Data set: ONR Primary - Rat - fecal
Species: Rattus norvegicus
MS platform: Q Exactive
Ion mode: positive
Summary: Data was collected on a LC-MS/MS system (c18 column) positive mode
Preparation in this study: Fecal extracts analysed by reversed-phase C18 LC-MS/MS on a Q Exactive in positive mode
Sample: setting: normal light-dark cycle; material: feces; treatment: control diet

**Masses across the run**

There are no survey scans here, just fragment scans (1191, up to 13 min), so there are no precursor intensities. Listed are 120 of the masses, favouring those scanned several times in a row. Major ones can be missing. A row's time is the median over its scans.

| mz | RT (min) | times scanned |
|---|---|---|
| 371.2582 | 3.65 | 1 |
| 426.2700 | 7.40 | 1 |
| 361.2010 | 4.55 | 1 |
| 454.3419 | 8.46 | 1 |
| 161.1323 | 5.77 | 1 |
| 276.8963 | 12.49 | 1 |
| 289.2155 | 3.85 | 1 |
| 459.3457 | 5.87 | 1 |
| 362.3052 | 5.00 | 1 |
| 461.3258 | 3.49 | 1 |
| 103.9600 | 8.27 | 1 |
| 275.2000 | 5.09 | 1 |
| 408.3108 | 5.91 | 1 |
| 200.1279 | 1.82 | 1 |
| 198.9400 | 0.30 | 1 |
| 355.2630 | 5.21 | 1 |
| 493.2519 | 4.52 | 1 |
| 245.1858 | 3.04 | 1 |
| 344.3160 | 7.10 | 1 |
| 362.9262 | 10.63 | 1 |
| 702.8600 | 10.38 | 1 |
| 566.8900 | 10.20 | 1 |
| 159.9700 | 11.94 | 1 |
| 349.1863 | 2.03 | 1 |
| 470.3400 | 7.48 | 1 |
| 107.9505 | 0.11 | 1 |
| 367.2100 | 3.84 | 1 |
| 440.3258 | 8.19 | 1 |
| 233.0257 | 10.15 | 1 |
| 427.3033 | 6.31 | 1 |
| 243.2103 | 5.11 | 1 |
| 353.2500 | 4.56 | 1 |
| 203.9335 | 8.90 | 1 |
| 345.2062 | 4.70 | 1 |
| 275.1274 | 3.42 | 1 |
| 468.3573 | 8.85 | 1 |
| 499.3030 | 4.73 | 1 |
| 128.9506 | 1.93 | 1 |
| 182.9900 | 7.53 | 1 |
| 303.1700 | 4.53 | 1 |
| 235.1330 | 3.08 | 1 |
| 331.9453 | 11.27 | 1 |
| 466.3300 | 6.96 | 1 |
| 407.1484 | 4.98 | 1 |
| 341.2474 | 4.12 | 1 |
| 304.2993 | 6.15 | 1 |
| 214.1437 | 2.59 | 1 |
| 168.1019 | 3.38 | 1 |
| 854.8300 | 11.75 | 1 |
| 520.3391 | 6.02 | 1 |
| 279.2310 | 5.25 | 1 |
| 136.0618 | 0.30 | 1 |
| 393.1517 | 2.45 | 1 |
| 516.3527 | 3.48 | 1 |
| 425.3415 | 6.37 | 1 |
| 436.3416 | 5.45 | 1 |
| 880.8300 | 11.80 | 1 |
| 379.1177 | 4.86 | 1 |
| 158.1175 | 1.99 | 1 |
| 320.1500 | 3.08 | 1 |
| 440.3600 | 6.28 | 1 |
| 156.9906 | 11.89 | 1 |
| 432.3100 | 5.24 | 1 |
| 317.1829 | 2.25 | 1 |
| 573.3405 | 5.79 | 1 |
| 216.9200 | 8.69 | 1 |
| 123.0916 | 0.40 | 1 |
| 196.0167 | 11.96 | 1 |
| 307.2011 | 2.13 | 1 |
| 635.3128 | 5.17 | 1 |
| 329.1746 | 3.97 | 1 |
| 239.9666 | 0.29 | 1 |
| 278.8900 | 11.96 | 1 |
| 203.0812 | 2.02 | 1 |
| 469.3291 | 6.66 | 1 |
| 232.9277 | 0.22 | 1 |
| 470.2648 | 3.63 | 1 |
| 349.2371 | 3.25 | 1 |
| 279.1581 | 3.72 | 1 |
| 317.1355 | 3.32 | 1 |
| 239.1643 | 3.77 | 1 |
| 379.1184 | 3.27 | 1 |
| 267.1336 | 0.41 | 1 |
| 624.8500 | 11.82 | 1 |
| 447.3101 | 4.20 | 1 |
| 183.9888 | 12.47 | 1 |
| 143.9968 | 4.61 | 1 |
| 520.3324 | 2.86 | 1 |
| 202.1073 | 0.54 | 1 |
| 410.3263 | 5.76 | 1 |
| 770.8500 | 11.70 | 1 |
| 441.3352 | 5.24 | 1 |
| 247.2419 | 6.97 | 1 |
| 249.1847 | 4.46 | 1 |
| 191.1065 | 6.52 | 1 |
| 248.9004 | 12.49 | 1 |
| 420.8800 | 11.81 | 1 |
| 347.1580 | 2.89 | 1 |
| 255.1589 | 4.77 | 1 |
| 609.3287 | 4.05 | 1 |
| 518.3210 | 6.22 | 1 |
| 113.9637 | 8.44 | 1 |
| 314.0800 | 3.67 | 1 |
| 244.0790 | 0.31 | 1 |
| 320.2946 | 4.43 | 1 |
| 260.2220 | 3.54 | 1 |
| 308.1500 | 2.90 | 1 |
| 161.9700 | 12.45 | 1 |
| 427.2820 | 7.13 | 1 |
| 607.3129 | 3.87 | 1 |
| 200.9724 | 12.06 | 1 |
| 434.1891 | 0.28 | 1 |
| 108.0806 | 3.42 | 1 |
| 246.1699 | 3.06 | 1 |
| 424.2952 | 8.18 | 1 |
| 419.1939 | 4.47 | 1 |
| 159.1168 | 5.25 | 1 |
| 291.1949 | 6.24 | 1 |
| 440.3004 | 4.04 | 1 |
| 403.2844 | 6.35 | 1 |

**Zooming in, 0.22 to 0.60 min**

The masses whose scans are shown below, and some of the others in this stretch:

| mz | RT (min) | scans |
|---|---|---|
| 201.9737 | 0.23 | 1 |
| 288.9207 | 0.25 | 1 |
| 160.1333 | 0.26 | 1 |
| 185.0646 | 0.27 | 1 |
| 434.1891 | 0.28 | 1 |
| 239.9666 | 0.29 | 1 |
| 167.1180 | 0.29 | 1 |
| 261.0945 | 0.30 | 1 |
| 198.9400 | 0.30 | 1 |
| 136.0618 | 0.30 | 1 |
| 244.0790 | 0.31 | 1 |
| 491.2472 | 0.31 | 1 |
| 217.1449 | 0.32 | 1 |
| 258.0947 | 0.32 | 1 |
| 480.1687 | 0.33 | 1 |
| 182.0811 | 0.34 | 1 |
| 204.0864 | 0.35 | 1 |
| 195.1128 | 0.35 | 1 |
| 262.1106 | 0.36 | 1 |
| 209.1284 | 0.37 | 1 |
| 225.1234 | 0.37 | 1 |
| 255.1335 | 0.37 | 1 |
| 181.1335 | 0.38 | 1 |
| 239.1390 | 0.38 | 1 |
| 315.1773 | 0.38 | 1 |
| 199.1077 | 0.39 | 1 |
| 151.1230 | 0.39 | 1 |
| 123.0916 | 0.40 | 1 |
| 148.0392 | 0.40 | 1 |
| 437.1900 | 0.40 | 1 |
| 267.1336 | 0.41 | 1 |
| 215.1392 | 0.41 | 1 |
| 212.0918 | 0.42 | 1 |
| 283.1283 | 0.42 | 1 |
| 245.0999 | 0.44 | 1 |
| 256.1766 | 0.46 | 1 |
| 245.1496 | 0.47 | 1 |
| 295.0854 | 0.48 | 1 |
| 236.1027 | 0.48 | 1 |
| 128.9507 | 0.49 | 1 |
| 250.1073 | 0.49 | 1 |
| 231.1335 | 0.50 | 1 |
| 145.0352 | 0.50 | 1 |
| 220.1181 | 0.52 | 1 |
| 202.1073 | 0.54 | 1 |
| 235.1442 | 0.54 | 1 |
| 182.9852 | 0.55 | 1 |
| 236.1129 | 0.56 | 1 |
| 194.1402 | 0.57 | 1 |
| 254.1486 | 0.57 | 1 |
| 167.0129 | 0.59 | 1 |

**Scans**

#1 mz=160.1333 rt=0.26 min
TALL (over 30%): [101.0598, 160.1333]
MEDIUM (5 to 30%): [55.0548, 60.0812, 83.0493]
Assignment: Ion formula C8H18NO2+; adduct and structure open. Confidence 1.00.
Peak formulas, by exact mass: 160.1333 C8H18NO2+ (precursor); 101.0598 C5H9O2+ loss of C3H9N; 83.0493 C5H7O+; 60.0812 C3H10N+ loss of C5H8O2; 55.0548 C4H7+ loss of C4H11NO2

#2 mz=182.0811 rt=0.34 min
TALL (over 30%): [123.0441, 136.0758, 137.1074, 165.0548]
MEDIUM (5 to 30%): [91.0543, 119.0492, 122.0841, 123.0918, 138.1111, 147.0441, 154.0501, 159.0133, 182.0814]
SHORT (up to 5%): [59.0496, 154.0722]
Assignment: Best structure, with high confidence: Tyrosine, NC(Cc1ccc(O)cc1)C(=O)O (C9H11NO3, [M+H]+). Confidence 0.94. Likely class: Carboxylic acids and derivatives.
Structure candidates for C9H11NO3 [M+H]+, most likely first: Tyrosine, NC(Cc1ccc(O)cc1)C(=O)O 0.94; not listed 0.06
Peak formulas, by exact mass: 182.0814 C9H12NO3+ (precursor); 165.0548 C9H9O3+ loss of NH3; 154.0501 C7H8NO3+ loss of C2H4; 147.0441 C9H7O2+ loss of H2O + NH3; 136.0758 C8H10NO+ tyrosine immonium; 123.0441 C7H7O2+ loss of C2H5NO; 119.0492 C8H7O+ loss of CH5NO2; 91.0543 C7H7+ benzyl/tropylium; 59.0496 C3H7O+ loss of C6H5NO2

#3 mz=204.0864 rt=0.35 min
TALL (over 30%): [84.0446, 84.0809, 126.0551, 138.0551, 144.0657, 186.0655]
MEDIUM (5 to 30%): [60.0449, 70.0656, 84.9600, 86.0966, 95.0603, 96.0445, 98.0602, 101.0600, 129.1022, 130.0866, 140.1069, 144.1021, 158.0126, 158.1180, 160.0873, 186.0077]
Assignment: Ion formula C8H14NO5+; adduct and structure open. Confidence 1.00.
Peak formulas, by exact mass: 144.0657 C6H10NO3+ loss of C2H4O2; 138.0551 C7H8NO2+; 130.0866 C6H12NO2+ loss of C2H2O3; 126.0551 C6H8NO2+ loss of C2H6O3; 101.0600 C5H9O2+ loss of C3H5NO3; 98.0602 C5H8NO+ loss of C3H6O4; 96.0445 C5H6NO+ loss of C3H8O4; 86.0966 C5H12N+ loss of C3H2O5; 84.0809 C5H10N+ loss of C3H4O5; 84.0446 C4H6NO+ loss of C4H8O4; 70.0656 C4H8N+ loss of C4H6O5; 60.0449 C2H6NO+ loss of C6H8O4

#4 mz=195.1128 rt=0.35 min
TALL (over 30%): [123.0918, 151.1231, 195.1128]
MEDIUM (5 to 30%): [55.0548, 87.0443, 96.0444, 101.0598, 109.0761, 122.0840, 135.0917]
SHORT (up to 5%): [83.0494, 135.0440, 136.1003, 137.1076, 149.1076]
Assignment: Ion formula C10H15N2O2+; adduct and structure open. Confidence 0.99.
Peak formulas, by exact mass: 195.1128 C10H15N2O2+ (precursor); 151.1231 C9H15N2+ loss of CO2; 149.1076 C9H13N2+ loss of CH2O2; 137.1076 C8H13N2+ loss of C2H2O2; 135.0917 C8H11N2+ loss of C2H4O2; 135.0440 C8H7O2+ loss of C2H8N2; 123.0918 C7H11N2+ loss of C3H4O2; 122.0840 C7H10N2+•; 109.0761 C6H9N2+ loss of C4H6O2; 101.0598 C5H9O2+ loss of C5H6N2; 96.0444 C5H6NO+ loss of C5H9NO; 87.0443 C4H7O2+ loss of C6H8N2; 83.0494 C5H7O+ loss of C5H8N2O; 55.0548 C4H7+ loss of C6H8N2O2

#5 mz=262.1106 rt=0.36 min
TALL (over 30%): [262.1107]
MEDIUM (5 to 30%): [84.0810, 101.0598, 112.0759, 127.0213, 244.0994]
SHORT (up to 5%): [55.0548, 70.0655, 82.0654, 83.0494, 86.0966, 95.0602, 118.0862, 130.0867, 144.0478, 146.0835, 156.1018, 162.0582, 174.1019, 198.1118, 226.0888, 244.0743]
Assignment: Ion formula C11H20NO4S+; adduct and structure open. Confidence 0.94.
Peak formulas, by exact mass: 262.1107 C11H20NO4S+ (precursor); 244.0994 C11H18NO3S+ loss of H2O; 226.0888 C11H16NO2S+ loss of 2 H2O; 198.1118 C10H16NO3+ loss of CH4OS; 162.0582 C6H12NO2S+ loss of C5H8O2; 156.1018 C8H14NO2+ loss of C3H6O2S; 144.0478 C6H10NOS+ loss of C5H10O3; 130.0867 C6H12NO2+ loss of C5H8O2S; 127.0213 C6H7OS+ loss of C5H13NO3; 118.0862 C5H12NO2+ loss of C6H8O2S; 112.0759 C6H10NO+ loss of C5H10O3S; 101.0598 C5H9O2+ loss of C6H11NO2S; 86.0966 C5H12N+ loss of C6H8O4S; 84.0810 C5H10N+ loss of C6H10O4S; 83.0494 C5H7O+ loss of C6H13NO3S; 82.0654 C5H8N+ loss of C6H12O4S; 70.0655 C4H8N+ loss of C7H12O4S; 55.0548 C4H7+

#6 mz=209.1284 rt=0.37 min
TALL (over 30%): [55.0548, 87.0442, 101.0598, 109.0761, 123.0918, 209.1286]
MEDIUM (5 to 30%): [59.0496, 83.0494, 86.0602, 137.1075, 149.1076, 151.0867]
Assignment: Ion formula C11H17N2O2+; adduct and structure open. Confidence 0.97.
Peak formulas, by exact mass: 209.1286 C11H17N2O2+ (precursor); 151.0867 C8H11N2O+ loss of C3H6O; 149.1076 C9H13N2+ loss of C2H4O2; 137.1075 C8H13N2+ loss of C3H4O2; 123.0918 C7H11N2+ loss of C4H6O2; 109.0761 C6H9N2+ loss of C5H8O2; 101.0598 C5H9O2+ loss of C6H8N2; 87.0442 C4H7O2+ loss of C7H10N2; 86.0602 C4H8NO+ loss of C7H9NO; 83.0494 C5H7O+ loss of C6H10N2O; 59.0496 C3H7O+ loss of C8H10N2O; 55.0548 C4H7+ loss of C7H10N2O2

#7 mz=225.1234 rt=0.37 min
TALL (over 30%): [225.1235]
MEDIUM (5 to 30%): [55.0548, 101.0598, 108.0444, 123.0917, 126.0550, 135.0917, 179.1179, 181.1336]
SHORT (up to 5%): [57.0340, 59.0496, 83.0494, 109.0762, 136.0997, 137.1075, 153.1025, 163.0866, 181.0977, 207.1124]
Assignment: Ion C11H17N2O3+, likely [M+H]+ of C11H16N2O3; structure open. Confidence 0.75.
Peak formulas, by exact mass: 225.1235 C11H17N2O3+ (precursor); 207.1124 C11H15N2O2+ loss of H2O; 181.1336 C10H17N2O+ loss of CO2; 181.0977 C9H13N2O2+ loss of C2H4O; 179.1179 C10H15N2O+ loss of CH2O2; 163.0866 C9H11N2O+ loss of C2H6O2; 153.1025 C8H13N2O+ loss of C3H4O2; 137.1075 C8H13N2+ loss of C3H4O3; 135.0917 C8H11N2+ loss of C3H6O3; 126.0550 C6H8NO2+ loss of C5H9NO; 123.0917 C7H11N2+ loss of C4H6O3; 109.0762 C6H9N2+ loss of C5H8O3; 108.0444 C6H6NO+ loss of C5H11NO2; 101.0598 C5H9O2+ loss of C6H8N2O; 83.0494 C5H7O+ loss of C6H10N2O2; 59.0496 C3H7O+ loss of C8H10N2O2; 57.0340 C3H5O+ loss of C8H12N2O2; 55.0548 C4H7+ loss of C7H10N2O3

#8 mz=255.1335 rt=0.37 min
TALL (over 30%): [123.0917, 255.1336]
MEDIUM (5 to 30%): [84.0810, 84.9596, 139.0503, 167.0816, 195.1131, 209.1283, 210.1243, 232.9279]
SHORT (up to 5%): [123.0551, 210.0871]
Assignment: Ion formula C12H19N2O4+; adduct and structure open. Confidence 0.94.
Peak formulas, by exact mass: 255.1336 C12H19N2O4+ (precursor); 209.1283 C11H17N2O2+ loss of CH2O2; 195.1131 C10H15N2O2+ loss of C2H4O2; 167.0816 C8H11N2O2+ loss of C4H8O2; 139.0503 C6H7N2O2+ loss of C6H12O2; 123.0917 C7H11N2+ loss of C5H8O4; 123.0551 C6H7N2O+ loss of C6H12O3; 84.0810 C5H10N+ loss of C7H9NO4

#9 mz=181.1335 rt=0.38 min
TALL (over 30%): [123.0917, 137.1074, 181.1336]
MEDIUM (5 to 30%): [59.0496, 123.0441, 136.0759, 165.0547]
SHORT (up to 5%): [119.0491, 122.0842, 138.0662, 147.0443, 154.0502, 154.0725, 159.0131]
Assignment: Ion formula C10H17N2O+; adduct and structure open. Confidence 0.99.
Peak formulas, by exact mass: 181.1336 C10H17N2O+ (precursor); 137.1074 C8H13N2+ loss of C2H4O; 136.0759 C8H10NO+ loss of C2H7N; 123.0917 C7H11N2+ loss of C3H6O; 59.0496 C3H7O+ loss of C7H10N2

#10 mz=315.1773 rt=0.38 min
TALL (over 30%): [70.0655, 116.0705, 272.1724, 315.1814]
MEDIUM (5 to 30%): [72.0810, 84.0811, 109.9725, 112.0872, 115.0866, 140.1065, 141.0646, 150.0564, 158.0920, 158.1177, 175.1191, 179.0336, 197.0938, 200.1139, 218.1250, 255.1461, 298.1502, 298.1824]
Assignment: Ion C12H23N6O4+, likely [M+H]+ of C12H22N6O4; structure open. Confidence 0.95. Likely class: Polypeptides.
Peak formulas, by exact mass: 315.1814 C12H23N6O4+ (precursor); 298.1502 C12H20N5O4+ loss of NH3; 272.1724 C11H22N5O3+ loss of HNCO; 255.1461 C11H19N4O3+ loss of CH4N2O; 218.1250 C7H16N5O3+ loss of C5H7NO; 200.1139 C7H14N5O2+ loss of C5H9NO2; 175.1191 C6H15N4O2+ loss of C6H8N2O2; 158.1177 C8H16NO2+ loss of C4H7N5O2; 158.0920 C6H12N3O2+ loss of C6H11N3O2; 140.1065 C8H14NO+ loss of C4H9N5O3; 116.0705 C5H10NO2+ loss of C7H13N5O2; 115.0866 C5H11N2O+; 112.0872 C5H10N3+; 84.0811 C5H10N+; 72.0810 C4H10N+; 70.0655 C4H8N+

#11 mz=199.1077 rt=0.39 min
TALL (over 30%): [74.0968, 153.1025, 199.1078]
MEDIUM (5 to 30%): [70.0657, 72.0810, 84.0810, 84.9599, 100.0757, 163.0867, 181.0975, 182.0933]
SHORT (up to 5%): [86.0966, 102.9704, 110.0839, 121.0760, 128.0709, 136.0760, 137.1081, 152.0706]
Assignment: Ion formula C9H15N2O3+; adduct and structure open. Confidence 0.99.
Peak formulas, by exact mass: 199.1078 C9H15N2O3+ (precursor); 181.0975 C9H13N2O2+ loss of H2O; 163.0867 C9H11N2O+ loss of 2 H2O; 153.1025 C8H13N2O+ loss of CH2O2; 152.0706 C8H10NO2+ loss of CH5NO; 137.1081 C8H13N2+ loss of CH2O3; 136.0760 C8H10NO+ loss of CH5NO2; 128.0709 C6H10NO2+ loss of C3H5NO; 121.0760 C7H9N2+ loss of C2H6O3; 100.0757 C5H10NO+ loss of C4H5NO2; 86.0966 C5H12N+ loss of C4H3NO3; 84.0810 C5H10N+ loss of C4H5NO3; 74.0968 C4H12N+ loss of C5H3NO3; 72.0810 C4H10N+ loss of C5H5NO3; 70.0657 C4H8N+ loss of C5H7NO3

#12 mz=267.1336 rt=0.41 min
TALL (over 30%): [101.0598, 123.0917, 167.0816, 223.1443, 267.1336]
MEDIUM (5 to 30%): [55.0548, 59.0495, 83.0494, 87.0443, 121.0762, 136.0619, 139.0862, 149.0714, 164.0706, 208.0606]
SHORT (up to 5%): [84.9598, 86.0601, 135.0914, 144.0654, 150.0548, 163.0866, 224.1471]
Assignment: Ion formula C13H19N2O4+; adduct and structure open. Another ion of the same compound would help confirm this. Confidence 0.92.
Peak formulas, by exact mass: 267.1336 C13H19N2O4+ (precursor); 223.1443 C12H19N2O2+ loss of CO2; 208.0606 C10H10NO4+ loss of C3H9N; 167.0816 C8H11N2O2+ loss of C5H8O2; 164.0706 C9H10NO2+ loss of C4H9NO2; 163.0866 C9H11N2O+ loss of C4H8O3; 150.0548 C8H8NO2+ loss of C5H11NO2; 149.0714 C8H9N2O+ loss of C5H10O3; 144.0654 C6H10NO3+ loss of C7H9NO; 139.0862 C7H11N2O+ loss of C6H8O3; 135.0914 C8H11N2+ loss of C5H8O4; 123.0917 C7H11N2+ loss of C6H8O4; 121.0762 C7H9N2+ loss of C6H10O4; 101.0598 C5H9O2+ loss of C8H10N2O2; 87.0443 C4H7O2+ loss of C9H12N2O2; 86.0601 C4H8NO+ loss of C9H11NO3; 83.0494 C5H7O+ loss of C8H12N2O3; 59.0495 C3H7O+; 55.0548 C4H7+

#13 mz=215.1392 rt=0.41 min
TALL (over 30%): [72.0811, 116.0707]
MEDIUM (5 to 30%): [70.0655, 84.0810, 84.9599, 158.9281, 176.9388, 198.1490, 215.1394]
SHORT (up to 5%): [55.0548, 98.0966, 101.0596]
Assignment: [M+H]+ of C10H18N2O3. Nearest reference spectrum Valylproline, CC(C)C(N)C(=O)N1CCCC1C(=O)O; the fit is partial, so an isomer is as likely. (Organic acids and derivatives > Carboxylic acids and derivatives).
Peak formulas, by exact mass: 215.1394 C10H19N2O3+ (precursor); 116.0707 C5H10NO2+ loss of C5H9NO; 84.0810 C5H10N+ loss of C5H9NO3; 72.0811 C4H10N+ loss of C6H9NO3; 70.0655 C4H8N+ loss of C6H11NO3; 55.0548 C4H7+ loss of C6H12N2O3

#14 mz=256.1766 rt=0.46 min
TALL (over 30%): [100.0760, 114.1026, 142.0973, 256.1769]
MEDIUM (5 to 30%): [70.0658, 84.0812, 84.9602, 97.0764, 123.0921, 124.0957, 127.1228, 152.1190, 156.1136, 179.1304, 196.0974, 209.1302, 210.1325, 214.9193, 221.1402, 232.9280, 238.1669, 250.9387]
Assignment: Tentative composition C11H22N5O2+. Confidence 0.53.
Peak formulas, by exact mass: 256.1769 C11H22N5O2+ (precursor); 238.1669 C11H20N5O+ loss of H2O; 156.1136 C7H14N3O+ loss of C4H8N2O; 152.1190 C8H14N3+ loss of C3H8N2O2; 142.0973 C6H12N3O+ loss of C5H10N2O; 127.1228 C7H15N2+ loss of C4H7N3O2; 123.0921 C7H11N2+ loss of C4H11N3O2; 114.1026 C5H12N3+ loss of C6H10N2O2; 100.0760 C5H10NO+ loss of C6H12N4O; 97.0764 C5H9N2+ loss of C6H13N3O2; 84.0812 C5H10N+ loss of C6H12N4O2; 70.0658 C4H8N+ loss of C7H14N4O2

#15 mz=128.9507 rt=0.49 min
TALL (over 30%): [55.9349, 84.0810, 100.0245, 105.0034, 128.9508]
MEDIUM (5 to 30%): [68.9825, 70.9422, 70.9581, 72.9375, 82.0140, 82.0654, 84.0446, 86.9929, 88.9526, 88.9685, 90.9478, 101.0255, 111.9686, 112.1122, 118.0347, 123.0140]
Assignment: Likely iron adduct ion: FeC2H3NO2+. This scan alone may not settle the call. Confidence 0.95.

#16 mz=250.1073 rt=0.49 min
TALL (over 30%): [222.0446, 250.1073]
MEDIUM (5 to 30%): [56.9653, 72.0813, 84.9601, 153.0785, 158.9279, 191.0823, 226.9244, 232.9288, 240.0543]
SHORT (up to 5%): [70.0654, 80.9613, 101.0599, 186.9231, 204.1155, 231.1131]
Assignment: Ion formula C13H16NO4+; adduct and structure open. This scan alone may not settle the call.

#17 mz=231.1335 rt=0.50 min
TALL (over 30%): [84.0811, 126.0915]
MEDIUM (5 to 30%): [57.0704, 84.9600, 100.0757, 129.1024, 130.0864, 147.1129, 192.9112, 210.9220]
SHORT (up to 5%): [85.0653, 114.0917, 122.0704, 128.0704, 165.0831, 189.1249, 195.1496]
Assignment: [M+H]+ of C10H18N2O4, probably N,N'-Diacetyl-lysine, CC(=O)NCCCCC(NC(C)=O)C(=O)O. Confidence 0.72. Likely class: Carboxylic acids and derivatives.
Structure candidates for C10H18N2O4 [M+H]+, most likely first: N,N'-Diacetyl-lysine, CC(=O)NCCCCC(NC(C)=O)C(=O)O 0.72; not listed 0.28
Peak formulas, by exact mass: 147.1129 C6H15N2O2+ loss of C4H4O2; 130.0864 C6H12NO2+ loss of C4H7NO2; 129.1024 C6H13N2O+ loss of C4H6O3; 128.0704 C6H10NO2+ loss of C4H9NO2; 126.0915 C7H12NO+ loss of C3H7NO3; 114.0917 C6H12NO+ from *CCCCNC(C)=O; 100.0757 C5H10NO+ from *CCCNC(C)=O; 85.0653 C5H9O+ loss of C5H10N2O3; 84.0811 C5H10N+ loss of C5H9NO4; 57.0704 C4H9+ loss of C6H10N2O4

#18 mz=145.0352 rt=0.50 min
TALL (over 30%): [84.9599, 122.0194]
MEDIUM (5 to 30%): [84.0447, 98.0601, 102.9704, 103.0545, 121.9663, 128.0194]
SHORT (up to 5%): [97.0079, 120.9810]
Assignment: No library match. No formula scored well. Small ions: 84.0447 C4H6NO+.

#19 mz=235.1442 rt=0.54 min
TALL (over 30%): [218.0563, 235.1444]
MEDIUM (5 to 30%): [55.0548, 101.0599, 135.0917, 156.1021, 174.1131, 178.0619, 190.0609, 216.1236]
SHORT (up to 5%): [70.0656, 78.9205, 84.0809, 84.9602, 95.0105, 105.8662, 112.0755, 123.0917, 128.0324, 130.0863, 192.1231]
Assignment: Tentative composition C13H19N2O2+. This scan alone may not settle the call.

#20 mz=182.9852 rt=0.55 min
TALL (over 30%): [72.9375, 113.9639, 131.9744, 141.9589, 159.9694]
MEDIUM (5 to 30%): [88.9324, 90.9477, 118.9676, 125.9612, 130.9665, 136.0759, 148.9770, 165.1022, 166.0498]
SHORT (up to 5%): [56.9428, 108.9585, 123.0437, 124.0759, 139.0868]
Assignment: Likely iron adduct ion: FeC5H7N2O2+. Confidence 0.94.

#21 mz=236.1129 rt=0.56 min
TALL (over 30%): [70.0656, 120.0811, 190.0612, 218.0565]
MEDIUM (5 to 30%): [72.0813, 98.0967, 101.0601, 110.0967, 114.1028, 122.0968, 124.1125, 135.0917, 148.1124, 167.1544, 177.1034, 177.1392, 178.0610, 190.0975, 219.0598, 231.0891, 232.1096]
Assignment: Tentative composition C9H18NO6+. This scan alone may not settle the call.

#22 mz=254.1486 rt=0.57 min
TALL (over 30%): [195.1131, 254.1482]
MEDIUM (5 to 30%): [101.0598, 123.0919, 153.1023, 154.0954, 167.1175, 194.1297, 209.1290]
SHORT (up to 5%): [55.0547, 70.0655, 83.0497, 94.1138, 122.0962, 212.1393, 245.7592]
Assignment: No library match. Formula candidates: C12H20N3O3+ 0.22. Small ions: 123.0919 C7H11N2+, 122.0962 C8H12N+, 101.0598 C5H9O2+, 83.0497 C5H7O+, 55.0547 C4H7+.

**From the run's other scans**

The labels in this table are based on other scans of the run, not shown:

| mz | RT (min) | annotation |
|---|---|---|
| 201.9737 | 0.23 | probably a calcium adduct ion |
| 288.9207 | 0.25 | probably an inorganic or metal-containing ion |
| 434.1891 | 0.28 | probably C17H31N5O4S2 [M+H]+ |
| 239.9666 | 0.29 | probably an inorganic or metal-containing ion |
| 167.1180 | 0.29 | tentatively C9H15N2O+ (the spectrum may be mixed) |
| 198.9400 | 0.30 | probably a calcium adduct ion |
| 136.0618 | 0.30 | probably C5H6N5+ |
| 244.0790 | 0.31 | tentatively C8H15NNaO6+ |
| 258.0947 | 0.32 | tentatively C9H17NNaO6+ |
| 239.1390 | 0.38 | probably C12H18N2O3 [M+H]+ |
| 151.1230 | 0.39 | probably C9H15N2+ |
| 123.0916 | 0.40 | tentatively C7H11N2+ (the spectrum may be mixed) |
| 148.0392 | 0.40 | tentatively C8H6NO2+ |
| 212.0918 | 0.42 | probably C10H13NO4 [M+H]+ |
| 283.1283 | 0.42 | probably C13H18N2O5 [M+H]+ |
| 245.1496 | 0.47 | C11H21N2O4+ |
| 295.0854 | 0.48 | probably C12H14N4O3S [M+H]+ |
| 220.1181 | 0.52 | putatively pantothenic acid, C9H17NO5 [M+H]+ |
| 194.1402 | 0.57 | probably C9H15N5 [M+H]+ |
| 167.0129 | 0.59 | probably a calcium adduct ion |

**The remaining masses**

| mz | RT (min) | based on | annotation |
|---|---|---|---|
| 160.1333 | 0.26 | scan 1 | C8H18NO2+ |
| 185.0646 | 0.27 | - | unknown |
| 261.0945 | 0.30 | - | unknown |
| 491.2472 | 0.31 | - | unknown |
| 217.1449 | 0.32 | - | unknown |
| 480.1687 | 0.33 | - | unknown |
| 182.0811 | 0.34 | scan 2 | Tyrosine, C9H11NO3 [M+H]+ |
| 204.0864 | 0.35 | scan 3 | C8H14NO5+ |
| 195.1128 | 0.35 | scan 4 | C10H15N2O2+ |
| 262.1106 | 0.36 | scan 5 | C11H20NO4S+ |
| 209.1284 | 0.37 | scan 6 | C11H17N2O2+ |
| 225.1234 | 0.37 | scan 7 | probably C11H16N2O3 [M+H]+ |
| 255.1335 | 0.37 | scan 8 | C12H19N2O4+ |
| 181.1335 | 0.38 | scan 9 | C10H17N2O+ |
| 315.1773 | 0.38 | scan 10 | probably C12H22N6O4 [M+H]+ |
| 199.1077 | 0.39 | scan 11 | C9H15N2O3+ |
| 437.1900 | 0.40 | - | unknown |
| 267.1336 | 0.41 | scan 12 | probably C13H19N2O4+ |
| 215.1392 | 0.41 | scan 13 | tentatively Valylproline or an isomer, C10H18N2O3 [M+H]+ |
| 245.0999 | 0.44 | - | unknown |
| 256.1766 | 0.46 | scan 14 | tentatively C11H22N5O2+ |
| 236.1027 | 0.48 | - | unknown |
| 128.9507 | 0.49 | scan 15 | probably an iron adduct ion |
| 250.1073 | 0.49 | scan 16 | probably C13H16NO4+ |
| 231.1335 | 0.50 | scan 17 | likely N,N'-Diacetyl-lysine, C10H18N2O4 [M+H]+ |
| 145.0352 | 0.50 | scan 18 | unknown |
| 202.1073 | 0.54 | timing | probably [M+H-H2O]+ of the molecule that gives 220.1181 (putatively pantothenic acid) |
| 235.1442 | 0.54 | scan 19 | tentatively C13H19N2O2+ |
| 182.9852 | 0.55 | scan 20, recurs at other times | probably an iron adduct ion (perhaps background, or a peak's tail) |
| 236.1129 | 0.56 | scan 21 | tentatively C9H18NO6+ |
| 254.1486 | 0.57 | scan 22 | unknown |

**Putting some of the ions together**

- At 0.52 min, 2 masses probably come from one molecule, putatively pantothenic acid (C9H17NO5): 220.1181 [M+H]+ and 202.1073 [M+H-H2O]+.